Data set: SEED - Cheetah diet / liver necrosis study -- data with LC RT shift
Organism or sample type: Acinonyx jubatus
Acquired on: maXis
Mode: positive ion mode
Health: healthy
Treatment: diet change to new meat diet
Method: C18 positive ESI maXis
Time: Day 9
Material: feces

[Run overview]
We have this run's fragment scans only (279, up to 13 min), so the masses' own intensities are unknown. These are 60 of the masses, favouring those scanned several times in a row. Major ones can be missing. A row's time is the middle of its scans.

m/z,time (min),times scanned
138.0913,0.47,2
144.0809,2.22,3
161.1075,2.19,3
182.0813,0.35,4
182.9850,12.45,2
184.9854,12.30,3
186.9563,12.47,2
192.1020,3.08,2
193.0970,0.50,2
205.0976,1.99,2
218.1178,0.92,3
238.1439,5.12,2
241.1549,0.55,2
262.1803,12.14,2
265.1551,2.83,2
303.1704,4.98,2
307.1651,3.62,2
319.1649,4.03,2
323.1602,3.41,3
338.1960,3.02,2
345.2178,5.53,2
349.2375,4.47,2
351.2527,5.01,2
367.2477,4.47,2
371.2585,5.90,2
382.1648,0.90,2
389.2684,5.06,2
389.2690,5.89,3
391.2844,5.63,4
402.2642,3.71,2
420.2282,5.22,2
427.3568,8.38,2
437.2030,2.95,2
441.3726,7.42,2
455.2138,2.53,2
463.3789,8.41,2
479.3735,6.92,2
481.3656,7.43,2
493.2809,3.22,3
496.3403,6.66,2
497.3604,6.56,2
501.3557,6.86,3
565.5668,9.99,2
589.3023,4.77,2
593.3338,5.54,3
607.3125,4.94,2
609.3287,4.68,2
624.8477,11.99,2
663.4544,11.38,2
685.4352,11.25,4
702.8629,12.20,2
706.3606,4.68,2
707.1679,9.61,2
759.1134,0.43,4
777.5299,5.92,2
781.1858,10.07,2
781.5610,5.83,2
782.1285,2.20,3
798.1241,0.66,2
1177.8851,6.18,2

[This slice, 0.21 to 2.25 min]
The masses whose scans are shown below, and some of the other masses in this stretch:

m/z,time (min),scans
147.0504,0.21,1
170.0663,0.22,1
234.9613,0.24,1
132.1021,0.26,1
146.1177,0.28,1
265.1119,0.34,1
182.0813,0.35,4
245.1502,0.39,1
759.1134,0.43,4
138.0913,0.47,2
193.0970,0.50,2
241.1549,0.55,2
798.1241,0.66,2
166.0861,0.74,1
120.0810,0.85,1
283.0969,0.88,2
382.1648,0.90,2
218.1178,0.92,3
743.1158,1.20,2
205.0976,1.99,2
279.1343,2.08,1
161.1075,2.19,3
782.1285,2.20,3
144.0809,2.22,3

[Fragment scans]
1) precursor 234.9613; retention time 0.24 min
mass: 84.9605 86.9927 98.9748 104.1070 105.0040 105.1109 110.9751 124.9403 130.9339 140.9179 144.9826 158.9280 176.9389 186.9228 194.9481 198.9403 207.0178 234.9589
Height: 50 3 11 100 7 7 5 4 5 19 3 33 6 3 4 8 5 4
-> Likely inorganic or metal-containing ion.

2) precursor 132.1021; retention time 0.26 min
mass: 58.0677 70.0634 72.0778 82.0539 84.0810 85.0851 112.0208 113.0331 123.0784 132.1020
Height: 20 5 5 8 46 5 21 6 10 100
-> Composition C6H14NO2+; not identified further.

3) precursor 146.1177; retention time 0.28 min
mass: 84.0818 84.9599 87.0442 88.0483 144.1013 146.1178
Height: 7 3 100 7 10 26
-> Composition C7H16NO2+; not identified further. This scan alone may not settle the call.
Peak formulas, by exact mass:
84.0818 = C5H10N+ (C2H6O2 lost)
87.0442 = C4H7O2+ (C3H9N lost)
146.1178 = C7H16NO2+ precursor

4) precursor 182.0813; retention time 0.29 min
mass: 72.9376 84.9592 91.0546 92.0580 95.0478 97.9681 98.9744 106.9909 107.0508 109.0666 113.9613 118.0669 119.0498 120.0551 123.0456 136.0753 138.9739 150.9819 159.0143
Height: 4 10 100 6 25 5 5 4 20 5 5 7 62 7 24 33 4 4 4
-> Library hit: Tyrosine; C9H11NO3; [M+H]+; NC(Cc1ccc(O)cc1)C(=O)O. Ambiguous: 3-Hydroxyphenylalanine (NC(Cc1cccc(O)c1)C(=O)O) fits too. (Organic acids and derivatives / Carboxylic acids and derivatives).
Peak formulas, by exact mass:
91.0546 = C7H7+ (C2H5NO3 lost)
119.0498 = C8H7O+ (CH5NO2 lost)
136.0753 = C8H10NO+ (CH2O2 lost)

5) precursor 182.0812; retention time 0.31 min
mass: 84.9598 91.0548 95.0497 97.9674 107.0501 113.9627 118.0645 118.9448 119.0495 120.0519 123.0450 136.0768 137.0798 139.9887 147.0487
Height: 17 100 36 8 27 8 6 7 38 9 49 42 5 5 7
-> Tyrosine, C9H11NO3, [M+H]+, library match (level 2). SMILES NC(Cc1ccc(O)cc1)C(=O)O. Belongs to Carboxylic acids and derivatives.
Peak formulas, by exact mass:
91.0548 = C7H7+ benzyl/tropylium
95.0497 = C6H7O+ (piece *c1ccc(O)cc1)
107.0501 = C7H7O+ hydroxybenzyl
119.0495 = C8H7O+ (CH5NO2 lost)
123.0450 = C7H7O2+ (C2H5NO lost)
136.0768 = C8H10NO+ tyrosine immonium

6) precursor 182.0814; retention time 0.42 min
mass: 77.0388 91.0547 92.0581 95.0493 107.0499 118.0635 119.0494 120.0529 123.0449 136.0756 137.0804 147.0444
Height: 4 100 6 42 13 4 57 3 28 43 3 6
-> [M+H]+, C9H11NO3, NC(Cc1ccc(O)cc1)C(=O)O, Tyrosine [level 2].
Peak formulas, by exact mass:
77.0388 = C6H5+ phenyl
91.0547 = C7H7+ benzyl/tropylium
95.0493 = C6H7O+ (piece *c1ccc(O)cc1)
107.0499 = C7H7O+ hydroxybenzyl
119.0494 = C8H7O+ (CH5NO2 lost)
123.0449 = C7H7O2+ (C2H5NO lost)
136.0756 = C8H10NO+ tyrosine immonium
147.0444 = C9H7O2+ (H2O + NH3 lost)

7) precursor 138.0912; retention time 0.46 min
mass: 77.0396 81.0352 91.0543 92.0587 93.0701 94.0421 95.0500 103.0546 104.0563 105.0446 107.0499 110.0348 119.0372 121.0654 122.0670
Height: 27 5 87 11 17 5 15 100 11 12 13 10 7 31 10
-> Composition C8H12NO+; not identified further. Class: Benzene and substituted derivatives.
Peak formulas, by exact mass:
77.0396 = C6H5+ (C2H7NO lost)
91.0543 = C7H7+ (CH5NO lost)
93.0701 = C7H9+ (CH3NO lost)
95.0500 = C6H7O+ (C2H5N lost)
103.0546 = C8H7+ (H2O + NH3 lost)
107.0499 = C7H7O+ (CH5N lost)
121.0654 = C8H9O+ (NH3 lost)

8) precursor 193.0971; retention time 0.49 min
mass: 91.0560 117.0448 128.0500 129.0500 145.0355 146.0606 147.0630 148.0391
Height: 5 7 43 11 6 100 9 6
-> Composition C10H13N2O2+; not identified further.
Candidates for C10H12N2O2 [M+H]+, with the chance of each:
17% 3-(2-aminoethyl)-3-hydroxy-1H-indol-2-one, NCCC1(O)C(=O)Nc2ccccc21
83% something else
Peak formulas, by exact mass:
117.0448 = C7H5N2+ (C3H8O2 lost)
128.0500 = C9H6N+
146.0606 = C9H8NO+ (CH5NO lost)
148.0391 = C8H6NO2+ (C2H7N lost)

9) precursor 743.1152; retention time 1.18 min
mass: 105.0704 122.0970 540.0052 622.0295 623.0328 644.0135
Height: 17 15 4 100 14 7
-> Formula C32H19FN8O13 ([M+H]+), rings plus double bonds: 27. No structure assigned.

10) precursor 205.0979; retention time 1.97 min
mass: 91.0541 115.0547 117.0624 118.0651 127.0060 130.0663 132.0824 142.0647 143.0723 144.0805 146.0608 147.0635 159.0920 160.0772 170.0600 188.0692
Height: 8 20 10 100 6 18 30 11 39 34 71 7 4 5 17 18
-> Neutral formula C11H12N2O2 ([M+H]+); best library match Tryptophan, SMILES NC(Cc1c[nH]c2ccccc12)C(=O)O. (Organoheterocyclic compounds > Indoles and derivatives).
Peak formulas, by exact mass:
91.0541 = C7H7+ (C4H6N2O2 lost)
115.0547 = C9H7+ (C2H6N2O2 lost)
118.0651 = C8H8N+ (piece *c1c[nH]c2ccccc12)
142.0647 = C10H8N+ (CH5NO2 lost)
143.0723 = C10H9N+•
144.0805 = C10H10N+ (CH3NO2 lost)
146.0608 = C9H8NO+ (C2H5NO lost)
159.0920 = C10H11N2+ tryptophan immonium
170.0600 = C11H8NO+ (H2O + NH3 lost)

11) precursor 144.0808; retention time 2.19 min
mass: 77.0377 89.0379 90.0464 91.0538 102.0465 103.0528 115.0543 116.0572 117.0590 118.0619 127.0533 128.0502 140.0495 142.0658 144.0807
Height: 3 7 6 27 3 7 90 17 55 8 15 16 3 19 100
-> Composition C10H10N+; not identified further.
Peak formulas, by exact mass:
89.0379 = C7H5+ (C3H5N lost)
91.0538 = C7H7+ (C3H3N lost)
115.0543 = C9H7+ (CH3N lost)
128.0502 = C9H6N+ (CH4 lost)
144.0807 = C10H10N+ precursor

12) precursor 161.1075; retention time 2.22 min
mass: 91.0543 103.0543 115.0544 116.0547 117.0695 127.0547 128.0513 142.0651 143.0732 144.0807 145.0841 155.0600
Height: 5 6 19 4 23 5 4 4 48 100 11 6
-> [M+H]+ of C10H12N2, probably Tryptamine, NCCc1c[nH]c2ccccc12. Class: Indoles and derivatives.
Candidates for C10H12N2 [M+H]+, with the chance of each:
83% Tryptamine, NCCc1c[nH]c2ccccc12
17% something else
Peak formulas, by exact mass:
91.0543 = C7H7+ (C3H6N2 lost)
103.0543 = C8H7+ (C2H6N2 lost)
115.0544 = C9H7+ (CH6N2 lost)
117.0695 = C9H9+ (CH4N2 lost)
143.0732 = C10H9N+•
144.0807 = C10H10N+ (NH3 lost)

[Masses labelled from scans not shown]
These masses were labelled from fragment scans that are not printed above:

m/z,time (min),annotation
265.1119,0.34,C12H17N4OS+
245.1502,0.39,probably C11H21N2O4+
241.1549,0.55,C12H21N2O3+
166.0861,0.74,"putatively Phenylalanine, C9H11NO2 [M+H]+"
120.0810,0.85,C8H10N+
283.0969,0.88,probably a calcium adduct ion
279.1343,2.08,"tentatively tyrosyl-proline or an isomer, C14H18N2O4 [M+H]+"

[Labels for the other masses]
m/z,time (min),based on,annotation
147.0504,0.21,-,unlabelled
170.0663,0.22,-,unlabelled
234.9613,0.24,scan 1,probably an inorganic or metal-containing ion
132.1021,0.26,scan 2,probably C6H14NO2+
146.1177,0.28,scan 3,probably C7H16NO2+
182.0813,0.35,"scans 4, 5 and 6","putatively Tyrosine or an isomer, C9H11NO3 [M+H]+"
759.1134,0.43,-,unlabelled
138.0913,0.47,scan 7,C8H12NO+
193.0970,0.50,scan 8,C10H13N2O2+
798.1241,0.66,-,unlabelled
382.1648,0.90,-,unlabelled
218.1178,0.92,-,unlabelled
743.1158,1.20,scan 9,probably C32H19FN8O13 [M+H]+
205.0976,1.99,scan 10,"putatively Tryptophan, C11H12N2O2 [M+H]+"
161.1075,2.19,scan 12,"likely Tryptamine, C10H12N2 [M+H]+"
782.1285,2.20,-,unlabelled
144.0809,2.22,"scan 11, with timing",probably [M+H-NH3]+ of the molecule that gives 161.1075 (likely Tryptamine)

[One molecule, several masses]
- At 2.19 min, 2 masses probably come from one molecule, likely Tryptamine (C10H12N2): 161.1075 [M+H]+ and 144.0809 [M+H-NH3]+.